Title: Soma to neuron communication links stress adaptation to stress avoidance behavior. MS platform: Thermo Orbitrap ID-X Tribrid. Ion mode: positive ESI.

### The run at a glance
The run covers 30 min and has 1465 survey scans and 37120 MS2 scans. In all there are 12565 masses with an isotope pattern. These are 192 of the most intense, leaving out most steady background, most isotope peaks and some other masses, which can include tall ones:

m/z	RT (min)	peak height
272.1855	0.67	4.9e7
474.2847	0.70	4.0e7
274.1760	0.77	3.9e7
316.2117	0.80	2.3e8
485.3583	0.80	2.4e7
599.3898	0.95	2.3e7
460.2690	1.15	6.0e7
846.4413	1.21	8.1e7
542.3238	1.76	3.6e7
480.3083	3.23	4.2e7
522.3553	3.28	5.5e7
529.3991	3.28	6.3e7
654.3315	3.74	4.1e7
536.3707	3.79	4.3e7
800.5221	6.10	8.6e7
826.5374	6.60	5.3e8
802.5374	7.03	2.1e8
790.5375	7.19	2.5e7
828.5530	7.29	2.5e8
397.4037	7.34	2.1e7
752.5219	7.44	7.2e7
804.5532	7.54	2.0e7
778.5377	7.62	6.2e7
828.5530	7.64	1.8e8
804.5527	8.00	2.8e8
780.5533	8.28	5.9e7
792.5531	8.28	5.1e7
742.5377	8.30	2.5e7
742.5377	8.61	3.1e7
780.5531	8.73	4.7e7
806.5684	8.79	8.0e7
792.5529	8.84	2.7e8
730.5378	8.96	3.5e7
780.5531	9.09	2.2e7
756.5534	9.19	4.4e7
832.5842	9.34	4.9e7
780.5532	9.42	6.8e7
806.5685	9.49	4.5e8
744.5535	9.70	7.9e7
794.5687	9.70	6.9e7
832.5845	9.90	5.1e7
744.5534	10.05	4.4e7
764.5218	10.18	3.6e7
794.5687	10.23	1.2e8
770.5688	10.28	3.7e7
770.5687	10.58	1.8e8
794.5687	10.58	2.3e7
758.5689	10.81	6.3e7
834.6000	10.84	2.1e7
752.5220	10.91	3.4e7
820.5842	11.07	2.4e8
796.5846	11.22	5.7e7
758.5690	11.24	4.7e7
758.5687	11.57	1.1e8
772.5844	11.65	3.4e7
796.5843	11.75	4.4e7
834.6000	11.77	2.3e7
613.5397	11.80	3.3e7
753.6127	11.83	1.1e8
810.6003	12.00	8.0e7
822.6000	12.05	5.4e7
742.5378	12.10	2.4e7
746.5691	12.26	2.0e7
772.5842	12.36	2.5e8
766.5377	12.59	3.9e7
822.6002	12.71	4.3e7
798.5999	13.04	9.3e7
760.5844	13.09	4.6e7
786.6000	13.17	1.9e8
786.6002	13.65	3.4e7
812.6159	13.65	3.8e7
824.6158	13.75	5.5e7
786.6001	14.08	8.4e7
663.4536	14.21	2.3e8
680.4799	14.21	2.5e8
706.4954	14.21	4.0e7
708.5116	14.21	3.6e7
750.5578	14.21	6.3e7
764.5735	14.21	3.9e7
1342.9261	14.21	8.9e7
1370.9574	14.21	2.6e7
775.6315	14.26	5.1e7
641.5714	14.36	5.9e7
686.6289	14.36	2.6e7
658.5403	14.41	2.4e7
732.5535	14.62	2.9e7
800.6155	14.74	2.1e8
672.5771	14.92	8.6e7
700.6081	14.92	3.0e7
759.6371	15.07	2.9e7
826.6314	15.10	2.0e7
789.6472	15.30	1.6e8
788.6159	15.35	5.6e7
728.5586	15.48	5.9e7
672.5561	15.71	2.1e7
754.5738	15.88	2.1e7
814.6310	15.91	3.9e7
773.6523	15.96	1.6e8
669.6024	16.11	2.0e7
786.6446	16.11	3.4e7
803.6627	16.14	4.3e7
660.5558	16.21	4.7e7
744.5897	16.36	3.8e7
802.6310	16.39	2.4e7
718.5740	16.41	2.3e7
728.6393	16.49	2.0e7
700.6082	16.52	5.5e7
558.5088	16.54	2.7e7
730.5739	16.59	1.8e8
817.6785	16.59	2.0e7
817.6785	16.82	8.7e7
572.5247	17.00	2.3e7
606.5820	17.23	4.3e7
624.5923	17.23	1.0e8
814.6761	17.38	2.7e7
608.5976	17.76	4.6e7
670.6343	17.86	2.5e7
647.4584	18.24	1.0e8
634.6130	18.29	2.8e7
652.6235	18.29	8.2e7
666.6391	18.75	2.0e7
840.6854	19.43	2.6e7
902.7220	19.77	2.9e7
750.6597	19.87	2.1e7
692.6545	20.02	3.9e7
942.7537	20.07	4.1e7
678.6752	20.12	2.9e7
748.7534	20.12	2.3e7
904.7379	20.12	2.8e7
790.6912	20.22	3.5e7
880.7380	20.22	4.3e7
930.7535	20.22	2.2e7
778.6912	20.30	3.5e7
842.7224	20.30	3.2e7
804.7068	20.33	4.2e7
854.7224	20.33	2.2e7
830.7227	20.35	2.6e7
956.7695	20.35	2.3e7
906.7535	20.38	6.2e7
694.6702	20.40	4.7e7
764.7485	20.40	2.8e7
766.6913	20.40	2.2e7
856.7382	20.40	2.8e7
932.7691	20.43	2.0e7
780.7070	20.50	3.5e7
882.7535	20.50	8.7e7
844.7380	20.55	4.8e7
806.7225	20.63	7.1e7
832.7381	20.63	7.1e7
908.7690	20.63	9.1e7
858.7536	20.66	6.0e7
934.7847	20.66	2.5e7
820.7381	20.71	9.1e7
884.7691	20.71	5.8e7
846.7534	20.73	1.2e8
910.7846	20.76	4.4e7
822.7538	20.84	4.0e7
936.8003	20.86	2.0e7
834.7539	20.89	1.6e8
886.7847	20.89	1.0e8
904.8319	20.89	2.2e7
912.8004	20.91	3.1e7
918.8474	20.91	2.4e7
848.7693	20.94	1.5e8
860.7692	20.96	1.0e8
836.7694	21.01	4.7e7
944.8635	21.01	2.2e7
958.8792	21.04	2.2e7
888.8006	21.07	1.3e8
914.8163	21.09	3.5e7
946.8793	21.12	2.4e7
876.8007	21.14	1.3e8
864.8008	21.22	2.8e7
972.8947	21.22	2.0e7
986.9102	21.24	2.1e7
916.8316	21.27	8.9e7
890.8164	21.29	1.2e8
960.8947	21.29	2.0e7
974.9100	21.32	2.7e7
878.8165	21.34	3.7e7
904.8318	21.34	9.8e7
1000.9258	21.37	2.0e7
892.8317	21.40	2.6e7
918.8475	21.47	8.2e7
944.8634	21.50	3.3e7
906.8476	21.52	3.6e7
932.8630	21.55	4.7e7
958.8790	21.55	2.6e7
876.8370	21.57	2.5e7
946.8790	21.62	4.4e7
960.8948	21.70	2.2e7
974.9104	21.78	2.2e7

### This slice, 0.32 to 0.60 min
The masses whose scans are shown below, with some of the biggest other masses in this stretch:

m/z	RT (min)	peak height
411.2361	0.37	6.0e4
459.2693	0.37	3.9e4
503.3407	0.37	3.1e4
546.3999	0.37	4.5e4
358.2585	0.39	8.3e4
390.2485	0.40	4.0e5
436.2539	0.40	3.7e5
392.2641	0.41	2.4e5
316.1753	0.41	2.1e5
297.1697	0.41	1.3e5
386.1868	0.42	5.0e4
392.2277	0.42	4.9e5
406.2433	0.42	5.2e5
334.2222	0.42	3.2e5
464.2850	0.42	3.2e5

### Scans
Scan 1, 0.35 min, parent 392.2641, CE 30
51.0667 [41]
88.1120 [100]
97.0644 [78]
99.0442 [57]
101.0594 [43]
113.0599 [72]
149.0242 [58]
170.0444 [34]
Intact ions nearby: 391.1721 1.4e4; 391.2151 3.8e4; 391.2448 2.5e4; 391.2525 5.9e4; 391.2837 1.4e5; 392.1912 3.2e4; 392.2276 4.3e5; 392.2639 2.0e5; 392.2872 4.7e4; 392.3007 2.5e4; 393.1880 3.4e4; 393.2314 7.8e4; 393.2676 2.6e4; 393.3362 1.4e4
Ion formula probably C19H38NO7+. The spectrum may be mixed.
Peak assignments:
  88.1120: C5H14N+
  97.0644: C6H9O+
  99.0442: C5H7O2+
  101.0594: C5H9O2+
  113.0599: C6H9O2+
  170.0444: C7H8NO4+

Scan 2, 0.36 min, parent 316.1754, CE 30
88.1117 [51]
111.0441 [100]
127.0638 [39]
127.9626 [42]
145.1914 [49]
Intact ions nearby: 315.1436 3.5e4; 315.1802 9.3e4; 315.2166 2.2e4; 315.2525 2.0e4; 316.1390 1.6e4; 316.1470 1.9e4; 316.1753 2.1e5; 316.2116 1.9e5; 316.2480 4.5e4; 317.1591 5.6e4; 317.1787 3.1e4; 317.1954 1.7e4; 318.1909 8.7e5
Ion formula probably C15H26NO6+. This scan alone may not settle the call. The spectrum may be mixed.
Peak assignments:
  88.1117: C5H14N+
  111.0441: C6H7O2+

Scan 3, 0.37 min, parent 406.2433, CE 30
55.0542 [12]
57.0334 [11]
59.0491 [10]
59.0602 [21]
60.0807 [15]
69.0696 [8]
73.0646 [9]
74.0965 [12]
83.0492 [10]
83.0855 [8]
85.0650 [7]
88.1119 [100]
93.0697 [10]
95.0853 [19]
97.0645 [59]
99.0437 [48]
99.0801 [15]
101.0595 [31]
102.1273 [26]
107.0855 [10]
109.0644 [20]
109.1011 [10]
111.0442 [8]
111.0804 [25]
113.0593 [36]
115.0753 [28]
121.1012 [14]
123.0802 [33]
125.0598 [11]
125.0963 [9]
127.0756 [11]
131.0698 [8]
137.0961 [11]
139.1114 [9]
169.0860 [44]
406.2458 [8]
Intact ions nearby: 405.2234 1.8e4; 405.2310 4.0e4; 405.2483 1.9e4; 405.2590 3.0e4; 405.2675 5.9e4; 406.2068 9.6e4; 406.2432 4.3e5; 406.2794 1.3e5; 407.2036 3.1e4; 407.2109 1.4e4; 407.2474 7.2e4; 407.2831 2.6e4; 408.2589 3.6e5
Ion formula C19H36NO8+; adduct and structure open.
Peak assignments:
  55.0542: C4H7+
  57.0334: C3H5O+
  59.0491: C3H7O+
  69.0696: C5H9+
  73.0646: C4H9O+
  83.0492: C5H7O+
  83.0855: C6H11+
  85.0650: C5H9O+
  93.0697: C7H9+
  95.0853: C7H11+
  97.0645: C6H9O+
  99.0437: C5H7O2+
  99.0801: C6H11O+
  101.0595: C5H9O2+
  107.0855: C8H11+
  109.0644: C7H9O+
  109.1011: C8H13+
  111.0442: C6H7O2+
  111.0804: C7H11O+
  113.0593: C6H9O2+
  115.0753: C6H11O2+
  121.1012: C9H13+
  123.0802: C8H11O+
  125.0598: C7H9O2+
  125.0963: C8H13O+
  127.0756: C7H11O2+
  131.0698: C6H11O3+
  137.0961: C9H13O+
  139.1114: C9H15O+
  169.0860: C9H13O3+
  406.2458: C19H36NO8+ (precursor)

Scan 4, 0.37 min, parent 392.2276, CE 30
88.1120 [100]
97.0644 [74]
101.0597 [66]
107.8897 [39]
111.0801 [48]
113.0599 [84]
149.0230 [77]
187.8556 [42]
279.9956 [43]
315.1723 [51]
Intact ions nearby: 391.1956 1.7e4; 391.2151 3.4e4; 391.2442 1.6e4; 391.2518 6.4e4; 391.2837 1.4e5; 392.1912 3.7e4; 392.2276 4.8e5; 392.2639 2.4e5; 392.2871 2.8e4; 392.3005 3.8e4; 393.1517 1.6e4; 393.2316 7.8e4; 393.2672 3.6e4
Ion formula probably C18H34NO8+.
Peak assignments:
  88.1120: C5H14N+
  97.0644: C6H9O+
  101.0597: C5H9O2+
  111.0801: C7H11O+
  113.0599: C6H9O2+
  149.0230: C8H5O3+

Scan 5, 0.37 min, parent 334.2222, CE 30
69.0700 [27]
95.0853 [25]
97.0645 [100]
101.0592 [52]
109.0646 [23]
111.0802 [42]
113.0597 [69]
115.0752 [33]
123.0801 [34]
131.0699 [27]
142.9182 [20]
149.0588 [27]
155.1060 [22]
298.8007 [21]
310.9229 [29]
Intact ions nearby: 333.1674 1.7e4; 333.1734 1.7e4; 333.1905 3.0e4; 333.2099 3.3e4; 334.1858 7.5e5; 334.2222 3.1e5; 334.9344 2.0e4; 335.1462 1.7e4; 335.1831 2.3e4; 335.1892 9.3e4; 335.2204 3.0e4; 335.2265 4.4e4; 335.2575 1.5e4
C16H32NO6+; most likely C16H28O6 as [M+NH4]+. No structure assigned. The spectrum may be mixed.
Peak assignments:
  69.0700: C5H9+
  95.0853: C7H11+
  97.0645: C6H9O+
  101.0592: C5H9O2+
  109.0646: C7H9O+
  111.0802: C7H11O+
  113.0597: C6H9O2+
  115.0752: C6H11O2+
  123.0801: C8H11O+
  131.0699: C6H11O3+
  149.0588: C9H9O2+
  155.1060: C9H15O2+

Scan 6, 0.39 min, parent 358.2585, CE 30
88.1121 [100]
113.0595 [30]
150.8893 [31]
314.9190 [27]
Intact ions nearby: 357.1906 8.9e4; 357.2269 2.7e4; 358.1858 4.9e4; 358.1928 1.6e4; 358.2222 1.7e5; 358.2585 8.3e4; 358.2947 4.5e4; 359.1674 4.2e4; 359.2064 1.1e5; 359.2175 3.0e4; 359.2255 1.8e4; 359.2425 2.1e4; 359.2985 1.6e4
Ion formula probably C19H36NO5+. The spectrum may be mixed.
Peak assignments:
  88.1121: C5H14N+
  113.0595: C6H9O2+

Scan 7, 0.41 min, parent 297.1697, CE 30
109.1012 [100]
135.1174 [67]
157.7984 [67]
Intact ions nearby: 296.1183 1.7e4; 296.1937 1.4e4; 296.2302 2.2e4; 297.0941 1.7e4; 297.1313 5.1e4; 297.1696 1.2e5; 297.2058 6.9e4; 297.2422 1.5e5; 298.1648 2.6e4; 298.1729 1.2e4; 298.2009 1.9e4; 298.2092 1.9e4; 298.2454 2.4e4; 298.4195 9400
Ion formula probably C16H25O5+. This ion alone may not settle the call. The spectrum may be mixed.
Peak assignments:
  109.1012: C8H13+
  135.1174: C10H15+

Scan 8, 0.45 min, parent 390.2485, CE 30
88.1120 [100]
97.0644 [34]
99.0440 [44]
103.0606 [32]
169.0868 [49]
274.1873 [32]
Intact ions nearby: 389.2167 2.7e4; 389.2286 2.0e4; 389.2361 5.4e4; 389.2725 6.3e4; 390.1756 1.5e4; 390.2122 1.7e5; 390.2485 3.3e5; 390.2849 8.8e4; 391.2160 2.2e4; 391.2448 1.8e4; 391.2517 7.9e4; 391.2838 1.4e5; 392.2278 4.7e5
Ion formula probably C19H36NO7+. This scan alone may not settle the call.
Peak assignments:
  88.1120: C5H14N+
  97.0644: C6H9O+
  99.0440: C5H7O2+

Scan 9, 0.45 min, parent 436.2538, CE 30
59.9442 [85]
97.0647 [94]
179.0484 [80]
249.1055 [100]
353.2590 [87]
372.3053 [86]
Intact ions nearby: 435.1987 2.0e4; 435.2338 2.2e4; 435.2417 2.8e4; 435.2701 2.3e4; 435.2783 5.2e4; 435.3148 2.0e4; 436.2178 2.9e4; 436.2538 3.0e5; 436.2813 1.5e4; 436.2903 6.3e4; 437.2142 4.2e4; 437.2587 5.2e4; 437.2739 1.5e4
Ion formula C20H38NO9+; adduct and structure open. This scan alone may not settle the call.

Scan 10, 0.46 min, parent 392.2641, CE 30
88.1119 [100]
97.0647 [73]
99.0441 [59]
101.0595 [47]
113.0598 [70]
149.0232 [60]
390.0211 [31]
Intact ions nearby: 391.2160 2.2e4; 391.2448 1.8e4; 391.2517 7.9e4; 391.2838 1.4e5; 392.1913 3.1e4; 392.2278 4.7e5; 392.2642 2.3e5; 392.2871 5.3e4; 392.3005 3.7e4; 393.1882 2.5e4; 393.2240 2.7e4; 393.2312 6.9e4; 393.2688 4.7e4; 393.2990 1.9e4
Ion formula probably C19H38NO7+. The spectrum may be mixed.
Peak assignments:
  88.1119: C5H14N+
  97.0647: C6H9O+
  99.0441: C5H7O2+
  101.0595: C5H9O2+
  113.0598: C6H9O2+
  149.0232: C8H5O3+

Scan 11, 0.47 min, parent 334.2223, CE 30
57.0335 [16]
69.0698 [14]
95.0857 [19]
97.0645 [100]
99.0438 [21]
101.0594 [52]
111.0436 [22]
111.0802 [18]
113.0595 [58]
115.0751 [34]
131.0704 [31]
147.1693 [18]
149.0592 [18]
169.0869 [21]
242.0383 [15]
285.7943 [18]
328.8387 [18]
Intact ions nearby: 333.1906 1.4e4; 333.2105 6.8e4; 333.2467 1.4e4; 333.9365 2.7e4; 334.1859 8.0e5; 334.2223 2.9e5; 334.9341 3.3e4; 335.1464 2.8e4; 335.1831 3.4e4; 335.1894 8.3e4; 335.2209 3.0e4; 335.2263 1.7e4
C16H32NO6+; most likely C16H28O6 as [M+NH4]+. No structure assigned. The spectrum may be mixed.
Peak assignments:
  57.0335: C3H5O+
  69.0698: C5H9+
  95.0857: C7H11+
  97.0645: C6H9O+
  99.0438: C5H7O2+
  101.0594: C5H9O2+
  111.0436: C6H7O2+
  111.0802: C7H11O+
  113.0595: C6H9O2+
  115.0751: C6H11O2+
  131.0704: C6H11O3+
  149.0592: C9H9O2+

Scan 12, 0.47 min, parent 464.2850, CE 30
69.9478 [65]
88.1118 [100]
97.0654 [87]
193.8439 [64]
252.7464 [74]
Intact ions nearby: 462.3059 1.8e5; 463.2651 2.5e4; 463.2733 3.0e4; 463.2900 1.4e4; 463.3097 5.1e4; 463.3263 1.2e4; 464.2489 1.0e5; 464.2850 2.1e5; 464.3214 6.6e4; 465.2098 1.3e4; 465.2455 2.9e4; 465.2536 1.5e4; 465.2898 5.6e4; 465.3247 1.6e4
Ion formula probably C22H42NO9+. This scan alone may not settle the call. Some main peaks are unassigned, so the spectrum may be mixed.

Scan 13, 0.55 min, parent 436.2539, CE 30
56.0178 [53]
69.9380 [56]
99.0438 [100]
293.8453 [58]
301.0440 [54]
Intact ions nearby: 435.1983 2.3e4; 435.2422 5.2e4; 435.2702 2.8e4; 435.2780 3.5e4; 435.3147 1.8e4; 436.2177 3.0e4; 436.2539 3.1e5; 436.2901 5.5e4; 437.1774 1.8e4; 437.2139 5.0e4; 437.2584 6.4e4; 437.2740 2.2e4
Ion formula probably C20H38NO9+. This scan alone may not settle the call. Some main peaks are unassigned, so the spectrum may be mixed.

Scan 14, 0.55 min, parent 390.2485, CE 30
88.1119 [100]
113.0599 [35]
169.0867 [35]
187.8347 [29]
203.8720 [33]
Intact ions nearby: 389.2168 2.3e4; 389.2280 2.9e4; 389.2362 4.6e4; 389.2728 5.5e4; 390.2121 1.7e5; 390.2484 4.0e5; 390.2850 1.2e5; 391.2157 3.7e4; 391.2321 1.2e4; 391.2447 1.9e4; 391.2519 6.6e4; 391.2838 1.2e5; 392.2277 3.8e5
Ion formula probably C19H36NO7+. This scan alone may not settle the call.
Peak assignments:
  88.1119: C5H14N+
  113.0599: C6H9O2+

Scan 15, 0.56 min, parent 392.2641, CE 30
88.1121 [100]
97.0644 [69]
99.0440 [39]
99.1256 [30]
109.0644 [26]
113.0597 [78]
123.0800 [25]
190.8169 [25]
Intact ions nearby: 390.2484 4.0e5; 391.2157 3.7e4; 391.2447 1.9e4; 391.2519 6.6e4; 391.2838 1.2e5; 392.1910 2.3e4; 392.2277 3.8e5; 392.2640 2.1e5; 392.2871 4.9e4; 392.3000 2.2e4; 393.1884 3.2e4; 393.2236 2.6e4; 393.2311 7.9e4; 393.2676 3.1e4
Ion formula probably C19H38NO7+. The spectrum may be mixed.
Peak assignments:
  88.1121: C5H14N+
  97.0644: C6H9O+
  99.0440: C5H7O2+
  109.0644: C7H9O+
  113.0597: C6H9O2+
  123.0800: C8H11O+

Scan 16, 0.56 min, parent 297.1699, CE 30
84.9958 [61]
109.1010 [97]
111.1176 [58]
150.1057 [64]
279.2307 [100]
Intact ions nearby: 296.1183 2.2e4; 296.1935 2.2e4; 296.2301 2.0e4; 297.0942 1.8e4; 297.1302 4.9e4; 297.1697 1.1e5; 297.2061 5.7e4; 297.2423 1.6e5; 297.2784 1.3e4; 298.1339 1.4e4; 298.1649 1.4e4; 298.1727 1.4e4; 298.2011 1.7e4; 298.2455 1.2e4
Ion formula probably C16H25O5+. The call may need more than this one scan. Some main peaks are unassigned, so the spectrum may be mixed. The spectrum may be mixed.

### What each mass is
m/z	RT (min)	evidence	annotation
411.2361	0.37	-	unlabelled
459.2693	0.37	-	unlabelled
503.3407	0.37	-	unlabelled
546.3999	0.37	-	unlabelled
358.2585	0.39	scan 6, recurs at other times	tentatively C19H36NO5+ (the spectrum may be mixed) (perhaps background, or a peak's tail)
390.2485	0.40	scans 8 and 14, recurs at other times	tentatively C19H36NO7+ (perhaps background, or a peak's tail)
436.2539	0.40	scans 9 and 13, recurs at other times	probably C20H38NO9+ (perhaps background, or a peak's tail)
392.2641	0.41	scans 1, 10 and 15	tentatively C19H38NO7+ (the spectrum may be mixed)
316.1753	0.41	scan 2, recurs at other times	tentatively C15H26NO6+ (the spectrum may be mixed) (perhaps background, or a peak's tail)
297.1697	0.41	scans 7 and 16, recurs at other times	tentatively C16H25O5+ (the spectrum may be mixed) (perhaps background, or a peak's tail)
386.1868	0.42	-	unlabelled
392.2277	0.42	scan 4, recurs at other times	tentatively C18H34NO8+ (perhaps background, or a peak's tail)
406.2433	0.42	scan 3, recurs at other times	C19H36NO8+ (perhaps background, or a peak's tail)
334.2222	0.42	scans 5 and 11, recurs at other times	probably C16H28O6 [M+NH4]+ (the spectrum may be mixed) (perhaps background, or a peak's tail)
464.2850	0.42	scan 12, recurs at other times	tentatively C22H42NO9+ (the spectrum may be mixed) (perhaps background, or a peak's tail)